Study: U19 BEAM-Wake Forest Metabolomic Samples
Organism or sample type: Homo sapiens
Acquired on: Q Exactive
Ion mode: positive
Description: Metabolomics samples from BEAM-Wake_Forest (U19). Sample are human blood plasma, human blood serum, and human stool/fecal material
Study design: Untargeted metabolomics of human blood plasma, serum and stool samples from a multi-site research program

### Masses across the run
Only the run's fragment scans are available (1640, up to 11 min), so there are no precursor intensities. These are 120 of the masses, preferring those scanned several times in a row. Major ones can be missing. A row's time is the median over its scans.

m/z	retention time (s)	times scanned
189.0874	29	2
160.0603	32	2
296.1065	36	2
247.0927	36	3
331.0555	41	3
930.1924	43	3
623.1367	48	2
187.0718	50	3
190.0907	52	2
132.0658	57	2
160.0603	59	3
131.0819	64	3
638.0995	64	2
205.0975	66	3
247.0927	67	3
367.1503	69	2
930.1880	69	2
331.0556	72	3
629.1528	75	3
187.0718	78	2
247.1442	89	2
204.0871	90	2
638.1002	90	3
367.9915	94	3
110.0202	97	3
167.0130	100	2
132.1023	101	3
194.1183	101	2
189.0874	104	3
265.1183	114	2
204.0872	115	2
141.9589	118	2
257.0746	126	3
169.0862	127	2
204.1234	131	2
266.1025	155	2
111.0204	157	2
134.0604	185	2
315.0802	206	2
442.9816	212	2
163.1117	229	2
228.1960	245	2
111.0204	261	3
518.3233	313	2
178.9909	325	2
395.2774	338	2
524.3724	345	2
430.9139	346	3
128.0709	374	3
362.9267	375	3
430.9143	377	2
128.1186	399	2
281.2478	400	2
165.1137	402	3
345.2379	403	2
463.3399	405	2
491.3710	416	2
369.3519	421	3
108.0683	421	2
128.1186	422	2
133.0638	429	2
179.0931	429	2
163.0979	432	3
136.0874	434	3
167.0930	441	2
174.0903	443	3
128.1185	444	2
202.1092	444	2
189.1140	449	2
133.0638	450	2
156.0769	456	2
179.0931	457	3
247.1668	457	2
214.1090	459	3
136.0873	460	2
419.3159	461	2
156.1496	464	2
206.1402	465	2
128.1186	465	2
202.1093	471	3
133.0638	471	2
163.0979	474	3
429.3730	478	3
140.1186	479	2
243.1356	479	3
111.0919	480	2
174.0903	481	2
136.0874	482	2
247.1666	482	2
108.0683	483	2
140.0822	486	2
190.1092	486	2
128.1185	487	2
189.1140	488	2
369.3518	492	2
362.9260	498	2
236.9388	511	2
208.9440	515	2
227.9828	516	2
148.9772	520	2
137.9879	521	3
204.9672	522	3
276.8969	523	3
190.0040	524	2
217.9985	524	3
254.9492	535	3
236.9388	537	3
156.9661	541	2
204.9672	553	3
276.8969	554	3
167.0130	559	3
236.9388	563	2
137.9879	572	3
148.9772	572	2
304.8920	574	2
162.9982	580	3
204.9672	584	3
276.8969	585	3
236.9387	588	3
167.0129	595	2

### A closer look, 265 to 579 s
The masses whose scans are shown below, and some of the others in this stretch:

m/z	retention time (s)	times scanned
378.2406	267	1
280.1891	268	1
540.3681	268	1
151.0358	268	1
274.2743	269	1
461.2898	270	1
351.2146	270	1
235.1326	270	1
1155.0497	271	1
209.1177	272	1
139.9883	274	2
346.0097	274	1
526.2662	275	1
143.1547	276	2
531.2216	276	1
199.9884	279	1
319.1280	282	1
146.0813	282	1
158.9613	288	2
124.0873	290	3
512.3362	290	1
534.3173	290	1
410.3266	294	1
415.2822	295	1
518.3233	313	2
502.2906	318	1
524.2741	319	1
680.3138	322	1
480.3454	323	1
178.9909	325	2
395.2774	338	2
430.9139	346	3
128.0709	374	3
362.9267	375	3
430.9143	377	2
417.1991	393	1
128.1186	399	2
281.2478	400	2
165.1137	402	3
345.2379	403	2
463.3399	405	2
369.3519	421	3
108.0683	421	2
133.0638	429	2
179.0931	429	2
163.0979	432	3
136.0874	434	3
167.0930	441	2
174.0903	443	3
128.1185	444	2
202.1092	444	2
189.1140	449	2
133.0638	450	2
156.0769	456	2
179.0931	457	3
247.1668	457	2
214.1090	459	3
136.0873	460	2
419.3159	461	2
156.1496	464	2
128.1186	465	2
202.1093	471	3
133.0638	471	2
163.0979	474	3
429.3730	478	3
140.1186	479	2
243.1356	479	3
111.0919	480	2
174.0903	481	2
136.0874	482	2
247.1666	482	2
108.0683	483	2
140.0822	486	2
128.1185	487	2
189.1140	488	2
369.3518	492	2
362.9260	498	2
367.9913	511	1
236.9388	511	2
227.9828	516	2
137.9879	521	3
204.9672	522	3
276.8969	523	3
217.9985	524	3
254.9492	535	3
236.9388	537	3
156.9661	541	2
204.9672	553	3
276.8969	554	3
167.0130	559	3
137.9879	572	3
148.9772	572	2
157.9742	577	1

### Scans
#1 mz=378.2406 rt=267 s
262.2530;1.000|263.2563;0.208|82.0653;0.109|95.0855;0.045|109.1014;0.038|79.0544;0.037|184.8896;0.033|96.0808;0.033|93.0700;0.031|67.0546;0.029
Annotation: The ion is C18H37NO5P+. Much of the strong signal is not assigned to this ion.

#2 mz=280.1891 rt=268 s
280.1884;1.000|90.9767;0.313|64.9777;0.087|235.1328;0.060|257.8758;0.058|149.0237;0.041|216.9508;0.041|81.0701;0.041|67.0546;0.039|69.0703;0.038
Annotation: The ion is C14H27NNaO3+. Another ion of the same compound would help confirm this.

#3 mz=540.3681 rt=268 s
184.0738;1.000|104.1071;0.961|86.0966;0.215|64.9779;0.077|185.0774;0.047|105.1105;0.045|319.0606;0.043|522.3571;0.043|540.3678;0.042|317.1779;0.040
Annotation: [M+H]+ of C26H54NO8P; a weak lead is CCCCCCCCCCCCCCCCCC(=O)OCC(COP(=O)([O-])OCC[N+](C)(C)C)OO or something close to it. Estimated probability 0.51. Likely class: Glycerophospholipids. A better scan would help confirm this.
Fragment ions:
86.0966 = C5H12N+
104.1071 = C5H14NO+
184.0738 = C5H15NO4P+
522.3571 = C26H53NO7P+ loss of H2O
540.3678 = C26H55NO8P+ precursor

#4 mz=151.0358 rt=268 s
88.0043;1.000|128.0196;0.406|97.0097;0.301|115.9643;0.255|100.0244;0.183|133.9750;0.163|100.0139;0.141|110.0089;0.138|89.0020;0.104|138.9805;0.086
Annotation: Probably not a sample metabolite as such: magnesium adduct ion, MgC5H7N2O2+. A better scan would help confirm this. Estimated probability 0.77.

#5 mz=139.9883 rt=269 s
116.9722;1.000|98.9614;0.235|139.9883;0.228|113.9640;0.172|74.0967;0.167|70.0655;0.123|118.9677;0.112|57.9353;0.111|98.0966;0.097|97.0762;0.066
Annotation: Reads as inorganic or metal-containing ion. Estimated probability 0.80.

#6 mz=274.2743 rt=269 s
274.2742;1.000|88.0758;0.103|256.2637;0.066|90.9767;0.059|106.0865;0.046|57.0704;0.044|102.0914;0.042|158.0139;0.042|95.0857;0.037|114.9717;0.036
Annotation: [M+H]+ of C16H35NO2; a weak lead is Lauryldiethanolamine, CCCCCCCCCCCCN(CCO)CCO or something close to it. Estimated probability 0.56.
Fragment ions:
57.0704 = C4H9+
88.0758 = C4H10NO+
95.0857 = C7H11+
102.0914 = C5H12NO+
106.0865 = C4H12NO2+
256.2637 = C16H34NO+ loss of H2O
274.2742 = C16H36NO2+ precursor
Chance of each structure:
Lauryldiethanolamine, CCCCCCCCCCCCN(CCO)CCO as [M+H]+ 0.34
Palmitic acid, CCCCCCCCCCCCCCCC(=O)O as [M+NH4]+ 0.34
none of these 0.32

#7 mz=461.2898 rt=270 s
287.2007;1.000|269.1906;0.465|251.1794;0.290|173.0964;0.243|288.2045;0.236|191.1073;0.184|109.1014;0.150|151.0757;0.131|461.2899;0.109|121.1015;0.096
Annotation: Tentative composition C27H41O6+. Estimated probability 0.69. Likely class: Steroids and steroid derivatives.
Fragment ions:
109.1014 = C8H13+
121.1015 = C9H13+
151.0757 = C9H11O2+
173.0964 = C12H13O+
191.1073 = C12H15O2+
251.1794 = C19H23+
269.1906 = C19H25O+
287.2007 = C19H27O2+
461.2899 = C27H41O6+ precursor

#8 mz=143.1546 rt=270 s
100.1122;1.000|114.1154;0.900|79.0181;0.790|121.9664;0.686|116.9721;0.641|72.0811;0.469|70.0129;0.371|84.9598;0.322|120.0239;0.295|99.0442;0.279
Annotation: Likely formula C8H18N2 ([M+H]+, ion C8H19N2+). Much of the strong signal is not assigned to this ion.

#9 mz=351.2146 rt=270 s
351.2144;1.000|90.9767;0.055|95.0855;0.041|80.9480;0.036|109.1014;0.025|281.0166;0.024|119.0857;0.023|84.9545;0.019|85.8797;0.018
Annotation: The ion is C18H32NaO5+. Another ion of the same compound would help confirm this.

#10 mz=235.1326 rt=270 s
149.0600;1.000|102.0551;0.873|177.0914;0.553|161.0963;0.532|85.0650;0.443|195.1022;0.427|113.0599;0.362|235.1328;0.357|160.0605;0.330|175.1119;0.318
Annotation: Tentatively 1-(4-ethoxyphenyl)hexane-1,5-dione, CCOc1ccc(C(=O)CCCC(C)=O)cc1 (C14H18O3, [M+H]+). Estimated probability 0.56.
Fragment ions:
85.0650 = C5H9O+
113.0599 = C6H9O2+
149.0600 = C9H9O2+ loss of C5H10O
161.0963 = C11H13O+ loss of C3H6O2
175.1119 = C12H15O+ loss of C2H4O2
177.0914 = C11H13O2+ loss of C3H6O
195.1022 = C11H15O3+ loss of C3H4
235.1328 = C14H19O3+ precursor
Chance of each structure for C14H18O3 [M+H]+:
1-(4-ethoxyphenyl)hexane-1,5-dione, CCOc1ccc(C(=O)CCCC(C)=O)cc1 0.56
none of these 0.44

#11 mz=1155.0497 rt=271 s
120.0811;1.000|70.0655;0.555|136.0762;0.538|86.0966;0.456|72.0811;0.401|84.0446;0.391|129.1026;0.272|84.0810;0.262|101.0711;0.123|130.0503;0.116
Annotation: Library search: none. Formula: undetermined. Small ions: 136.0762 C8H10NO+, 130.0503 C5H8NO3+, 129.1026 C6H13N2O+, 120.0811 C8H10N+, 101.0711 C4H9N2O+, 86.0966 C5H12N+, 84.0810 C5H10N+, 84.0446 C4H6NO+, 72.0811 C4H10N+, 70.0655 C4H8N+. Commonly read as 136.0762 (tyrosine immonium), 120.0811 (phenylalanine immonium), 86.0966 (leucine or isoleucine immonium), though other structures fit.

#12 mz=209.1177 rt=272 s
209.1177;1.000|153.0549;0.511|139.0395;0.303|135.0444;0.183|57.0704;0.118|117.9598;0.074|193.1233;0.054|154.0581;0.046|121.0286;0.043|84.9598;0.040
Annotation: Likely formula C12H16O3 ([M+H]+, ion C12H17O3+). Estimated probability 0.77.
Fragment ions:
57.0704 = C4H9+
121.0286 = C7H5O2+ loss of C5H12O
135.0444 = C8H7O2+ loss of C4H10O
139.0395 = C7H7O3+ loss of C5H10
153.0549 = C8H9O3+ loss of C4H8
209.1177 = C12H17O3+ precursor

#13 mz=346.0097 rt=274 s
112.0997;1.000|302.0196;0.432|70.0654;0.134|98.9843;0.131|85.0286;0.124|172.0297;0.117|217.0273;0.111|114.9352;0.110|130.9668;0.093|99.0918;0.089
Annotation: Probably not a sample metabolite as such: iron adduct ion, FeC10H14N2O8+. A better scan would help confirm this. Estimated probability 0.70.

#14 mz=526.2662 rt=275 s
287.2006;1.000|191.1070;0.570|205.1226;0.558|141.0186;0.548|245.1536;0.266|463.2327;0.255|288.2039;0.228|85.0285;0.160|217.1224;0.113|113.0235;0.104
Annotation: Likely formula C26H36O10 ([M+NH4]+, ion C26H40NO10+). Estimated probability 0.88. Likely class: Prenol lipids.
Fragment ions:
85.0285 = C4H5O2+
113.0235 = C5H5O3+
141.0186 = C6H5O4+
191.1070 = C12H15O2+
205.1226 = C13H17O2+
217.1224 = C14H17O2+
245.1536 = C16H21O2+
287.2006 = C19H27O2+
463.2327 = C25H35O8+ loss of CH5NO2

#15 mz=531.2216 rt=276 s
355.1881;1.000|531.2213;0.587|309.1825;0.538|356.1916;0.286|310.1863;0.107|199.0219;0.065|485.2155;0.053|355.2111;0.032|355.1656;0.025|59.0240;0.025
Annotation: Comes out with scan 14, and the two masses fit one molecule, C26H36O10, as [M+NH4]+ there and [M+Na]+ here. So this ion is probably C26H36NaO10+.
Fragment ions:
199.0219 = C6H8NaO6+
309.1825 = C19H26NaO2+
355.1881 = C20H28NaO4+
485.2155 = C25H34NaO8+ loss of CH2O2
531.2213 = C26H36NaO10+ precursor

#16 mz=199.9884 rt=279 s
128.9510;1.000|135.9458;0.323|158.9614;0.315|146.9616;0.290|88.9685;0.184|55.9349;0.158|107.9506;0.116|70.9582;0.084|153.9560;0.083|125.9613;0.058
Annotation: Reads as inorganic or metal-containing ion. Estimated probability 0.80.

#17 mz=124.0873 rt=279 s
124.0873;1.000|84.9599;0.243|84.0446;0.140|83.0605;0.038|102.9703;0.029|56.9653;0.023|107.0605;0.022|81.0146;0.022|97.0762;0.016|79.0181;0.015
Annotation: Tentative composition C6H10N3+. The call may need more than this one scan.

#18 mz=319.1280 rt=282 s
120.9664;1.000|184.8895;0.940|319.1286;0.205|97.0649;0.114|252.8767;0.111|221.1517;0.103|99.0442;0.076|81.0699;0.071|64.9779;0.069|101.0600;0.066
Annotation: The ion is C12H25NaO6P+. Another ion of the same compound would help confirm this. Much of the strong signal is not assigned to this ion.

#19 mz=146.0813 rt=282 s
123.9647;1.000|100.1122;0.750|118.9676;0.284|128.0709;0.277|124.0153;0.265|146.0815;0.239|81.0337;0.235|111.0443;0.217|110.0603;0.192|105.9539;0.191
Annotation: The ion is C6H12NO3+. Another ion of the same compound would help confirm this. Much of the strong signal is not assigned to this ion.

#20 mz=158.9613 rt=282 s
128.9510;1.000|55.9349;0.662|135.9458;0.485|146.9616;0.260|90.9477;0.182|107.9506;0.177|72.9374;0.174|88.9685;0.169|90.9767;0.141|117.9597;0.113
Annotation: Reads as salt cluster ion. Estimated probability 0.80.

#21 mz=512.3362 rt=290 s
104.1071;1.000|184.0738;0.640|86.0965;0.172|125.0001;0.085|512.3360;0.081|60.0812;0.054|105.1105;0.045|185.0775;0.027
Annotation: Tentatively the lipid LPC 16:0;O (C24H50NO8P, [M+H]+). Estimated probability 0.99.
Fragment ions:
60.0812 = C3H10N+
86.0965 = C5H12N+
104.1071 = C5H14NO+
125.0001 = C2H6O4P+
184.0738 = C5H15NO4P+
512.3360 = C24H51NO8P+ precursor

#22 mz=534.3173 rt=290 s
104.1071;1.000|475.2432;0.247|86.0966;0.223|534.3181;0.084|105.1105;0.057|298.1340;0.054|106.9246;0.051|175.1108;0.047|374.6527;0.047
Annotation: Comes out with scan 21, and the two masses fit one molecule, C24H50NO8P, as [M+H]+ there and [M+Na]+ here. Tentatively the lipid LPC 16:0;O (C24H50NO8P, [M+Na]+). Estimated probability 0.94.
Fragment ions:
86.0966 = C5H12N+
104.1071 = C5H14NO+
475.2432 = C21H41NaO8P+ loss of C3H9N
534.3181 = C24H50NNaO8P+ precursor

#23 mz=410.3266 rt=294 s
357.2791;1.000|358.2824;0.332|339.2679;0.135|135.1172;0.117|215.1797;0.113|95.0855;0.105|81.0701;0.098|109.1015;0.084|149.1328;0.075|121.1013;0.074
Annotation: [M+NH4]+ of Deoxycholic acid (C24H40O4); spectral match. CC(CCC(=O)O)C1CCC2C3CCC4CC(O)CCC4(C)C3CC(O)C12C The spectrum does not separate it from ChenoDeoxyCholic acid (CC(CCC(=O)O)C1CCC2C3C(O)CC4CC(O)CCC4(C)C3CCC12C). Belongs to Steroids and steroid derivatives.
Fragment ions:
81.0701 = C6H9+
95.0855 = C7H11+
109.1015 = C8H13+
121.1013 = C9H13+
135.1172 = C10H15+
149.1328 = C11H17+
215.1797 = C16H23+
339.2679 = C24H35O+
357.2791 = C24H37O2+ loss of 2 H2O + NH3

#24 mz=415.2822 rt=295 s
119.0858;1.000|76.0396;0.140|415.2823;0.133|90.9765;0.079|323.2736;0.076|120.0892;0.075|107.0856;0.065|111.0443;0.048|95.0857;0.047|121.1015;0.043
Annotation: Appears at about the same time as scan 23, and together they fit one molecule, C24H40O4, as [M+NH4]+ there and [M+Na]+ here. So this ion is probably C24H40NaO4+.
Fragment ions:
95.0857 = C7H11+
107.0856 = C8H11+
111.0443 = C6H7O2+
119.0858 = C9H11+
121.1015 = C9H13+
323.2736 = C24H35+
415.2823 = C24H40NaO4+ precursor

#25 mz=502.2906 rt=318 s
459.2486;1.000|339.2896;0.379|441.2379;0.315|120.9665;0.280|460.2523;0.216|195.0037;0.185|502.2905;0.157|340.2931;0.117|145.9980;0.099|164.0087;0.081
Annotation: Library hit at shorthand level: LPE 18:1 | C23H46NO7P | [M+Na]+. Class: lysophosphatidylethanolamine.
Fragment ions:
145.9980 = C2H6NNaO3P+
164.0087 = C2H8NNaO4P+
195.0037 = C3H9NaO6P+
339.2896 = C21H39O3+
441.2379 = C21H39NaO6P+ loss of C2H7NO
459.2486 = C21H41NaO7P+ loss of C2H5N
502.2905 = C23H46NNaO7P+ precursor

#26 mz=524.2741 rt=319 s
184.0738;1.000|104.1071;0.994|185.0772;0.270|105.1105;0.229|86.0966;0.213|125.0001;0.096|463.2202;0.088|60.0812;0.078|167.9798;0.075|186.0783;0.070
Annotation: Comes out with scan 25, and the two masses fit one molecule, C23H46NO7P, as [M+Na]+ there and [M+2Na-H]+ here. Without that clue: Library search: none. Formula: undetermined. Small ions: 104.1071 C5H14NO+, 86.0966 C5H12N+, 60.0812 C3H10N+. Commonly read as 104.1071 (choline), though other structures fit.

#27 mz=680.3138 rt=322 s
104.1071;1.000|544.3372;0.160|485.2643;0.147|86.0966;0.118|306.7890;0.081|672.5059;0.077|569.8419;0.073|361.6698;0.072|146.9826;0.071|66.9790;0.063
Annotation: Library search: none. Formula: undetermined. Small ions: 104.1071 C5H14NO+, 86.0966 C5H12N+. Commonly read as 104.1071 (choline), though other structures fit.

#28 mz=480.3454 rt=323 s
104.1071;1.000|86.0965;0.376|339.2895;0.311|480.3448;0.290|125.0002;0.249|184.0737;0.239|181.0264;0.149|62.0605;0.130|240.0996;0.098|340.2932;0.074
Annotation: Likely formula C24H50NO6P ([M+H]+, ion C24H51NO6P+). Estimated probability 0.93. Likely class: Glycerophospholipids.
Fragment ions:
62.0605 = C2H8NO+
86.0965 = C5H12N+
104.1071 = C5H14NO+
125.0002 = C2H6O4P+
181.0264 = C5H10O5P+
184.0737 = C5H15NO4P+
240.0996 = C8H19NO5P+
339.2895 = C21H39O3+
480.3448 = C24H51NO6P+ precursor

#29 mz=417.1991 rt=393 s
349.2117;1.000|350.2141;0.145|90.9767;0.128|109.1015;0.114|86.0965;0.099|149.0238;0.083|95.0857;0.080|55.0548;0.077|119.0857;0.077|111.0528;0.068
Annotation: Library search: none. Formula: undetermined. Small ions: 119.0857 C9H11+, 109.1015 C8H13+, 95.0857 C7H11+, 86.0965 C5H12N+, 55.0548 C4H7+.

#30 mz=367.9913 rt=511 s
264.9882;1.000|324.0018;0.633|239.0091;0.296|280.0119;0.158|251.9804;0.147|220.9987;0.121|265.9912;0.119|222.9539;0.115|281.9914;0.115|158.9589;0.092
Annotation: Reads as metal adduct ion. Estimated probability 0.78.

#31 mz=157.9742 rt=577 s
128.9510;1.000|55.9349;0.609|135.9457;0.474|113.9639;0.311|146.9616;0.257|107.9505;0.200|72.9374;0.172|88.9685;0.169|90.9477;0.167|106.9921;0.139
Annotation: Reads as inorganic or metal-containing ion. Estimated probability 0.80.

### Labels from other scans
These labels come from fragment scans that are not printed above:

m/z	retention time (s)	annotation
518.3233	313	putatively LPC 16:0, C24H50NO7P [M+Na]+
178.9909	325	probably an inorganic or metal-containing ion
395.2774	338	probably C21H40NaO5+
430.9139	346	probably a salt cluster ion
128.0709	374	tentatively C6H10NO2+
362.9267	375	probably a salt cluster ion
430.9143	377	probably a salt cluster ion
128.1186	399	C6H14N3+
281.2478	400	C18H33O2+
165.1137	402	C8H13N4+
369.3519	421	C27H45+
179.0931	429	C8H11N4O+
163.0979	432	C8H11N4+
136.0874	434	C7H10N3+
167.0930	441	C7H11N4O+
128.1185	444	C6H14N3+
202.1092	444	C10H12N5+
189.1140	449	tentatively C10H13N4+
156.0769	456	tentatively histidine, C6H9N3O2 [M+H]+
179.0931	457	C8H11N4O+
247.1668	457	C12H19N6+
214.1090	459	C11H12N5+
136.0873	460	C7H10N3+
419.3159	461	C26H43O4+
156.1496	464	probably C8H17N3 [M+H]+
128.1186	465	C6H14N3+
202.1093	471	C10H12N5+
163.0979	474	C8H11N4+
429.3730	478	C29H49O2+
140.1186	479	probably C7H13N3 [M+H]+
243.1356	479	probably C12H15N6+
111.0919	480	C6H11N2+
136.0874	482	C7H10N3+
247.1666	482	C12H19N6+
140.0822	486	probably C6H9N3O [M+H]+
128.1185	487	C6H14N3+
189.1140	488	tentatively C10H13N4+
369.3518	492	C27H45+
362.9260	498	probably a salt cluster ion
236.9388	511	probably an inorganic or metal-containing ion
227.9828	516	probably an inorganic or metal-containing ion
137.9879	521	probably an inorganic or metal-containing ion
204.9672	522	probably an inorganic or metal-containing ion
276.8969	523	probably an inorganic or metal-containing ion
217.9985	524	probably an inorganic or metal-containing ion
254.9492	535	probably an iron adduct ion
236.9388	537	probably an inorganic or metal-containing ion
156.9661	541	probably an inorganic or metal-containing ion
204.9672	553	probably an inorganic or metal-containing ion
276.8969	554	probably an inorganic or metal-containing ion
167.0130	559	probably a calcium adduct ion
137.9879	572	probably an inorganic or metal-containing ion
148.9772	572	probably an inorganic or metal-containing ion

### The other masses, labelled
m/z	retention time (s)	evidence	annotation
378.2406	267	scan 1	probably C18H37NO5P+ (the spectrum may be mixed)
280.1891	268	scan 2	probably C14H27NNaO3+
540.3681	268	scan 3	tentatively CCCCCCCCCCCCCCCCCC(=O)OCC(COP(=O)([O-])OCC[N+](C)(C)C)OO or an isomer, C26H54NO8P [M+H]+
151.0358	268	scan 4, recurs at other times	probably a magnesium adduct ion (perhaps background, or a peak's tail)
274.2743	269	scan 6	tentatively Lauryldiethanolamine or an isomer, C16H35NO2 [M+H]+, usually a lab contaminant
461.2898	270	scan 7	tentatively C27H41O6+
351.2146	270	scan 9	probably C18H32NaO5+
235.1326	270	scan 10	tentatively 1-(4-ethoxyphenyl)hexane-1,5-dione, C14H18O3 [M+H]+
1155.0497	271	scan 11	unknown
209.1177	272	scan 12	probably C12H16O3 [M+H]+
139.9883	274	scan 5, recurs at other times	probably an inorganic or metal-containing ion (perhaps background, or a peak's tail)
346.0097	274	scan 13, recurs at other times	probably an iron adduct ion (perhaps background, or a peak's tail)
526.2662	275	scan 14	probably C26H36O10 [M+NH4]+
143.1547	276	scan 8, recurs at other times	probably C8H18N2 [M+H]+ (the spectrum may be mixed) (perhaps background, or a peak's tail)
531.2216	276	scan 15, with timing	probably [M+Na]+ of the molecule that gives 526.2662 (C26H36O10)
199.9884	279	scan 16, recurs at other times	probably an inorganic or metal-containing ion (perhaps background, or a peak's tail)
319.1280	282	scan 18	probably C12H25NaO6P+ (the spectrum may be mixed)
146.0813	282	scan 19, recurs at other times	probably C6H12NO3+ (the spectrum may be mixed) (perhaps background, or a peak's tail)
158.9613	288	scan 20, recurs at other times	probably a salt cluster ion (perhaps background, or a peak's tail)
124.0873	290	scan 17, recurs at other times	tentatively C6H10N3+ (perhaps background, or a peak's tail)
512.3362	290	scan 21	tentatively LPC 16:0;O, C24H50NO8P [M+H]+
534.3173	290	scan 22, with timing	probably [M+Na]+ of the molecule that gives 512.3362 (tentatively LPC 16:0;O)
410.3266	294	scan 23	putatively Deoxycholic acid or an isomer, C24H40O4 [M+NH4]+
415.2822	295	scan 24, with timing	probably [M+Na]+ of the molecule that gives 410.3266 (putatively Deoxycholic acid or an isomer)
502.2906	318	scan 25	putatively LPE 18:1, C23H46NO7P [M+Na]+
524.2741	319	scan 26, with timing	probably [M+2Na-H]+ of the molecule that gives 502.2906 (putatively LPE 18:1)
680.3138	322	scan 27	unknown
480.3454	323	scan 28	probably C24H50NO6P [M+H]+
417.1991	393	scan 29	unknown
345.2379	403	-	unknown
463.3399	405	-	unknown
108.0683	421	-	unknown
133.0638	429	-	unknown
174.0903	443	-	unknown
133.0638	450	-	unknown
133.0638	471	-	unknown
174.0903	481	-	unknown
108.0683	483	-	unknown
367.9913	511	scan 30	probably a metal adduct ion
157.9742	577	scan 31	probably an inorganic or metal-containing ion

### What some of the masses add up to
- At 275 s, 2 masses probably come from one molecule, C26H36O10: 526.2662 [M+NH4]+ and 531.2216 [M+Na]+.
- At 290 s, 2 masses probably come from one molecule, tentatively LPC 16:0;O (C24H50NO8P): 512.3362 [M+H]+ and 534.3173 [M+Na]+.
- At 294 s, 2 masses probably come from one molecule, putatively Deoxycholic acid or an isomer (C24H40O4): 410.3266 [M+NH4]+ and 415.2822 [M+Na]+.
- At 318 s, 2 masses probably come from one molecule, putatively LPE 18:1 (C23H46NO7P): 502.2906 [M+Na]+ and 524.2741 [M+2Na-H]+.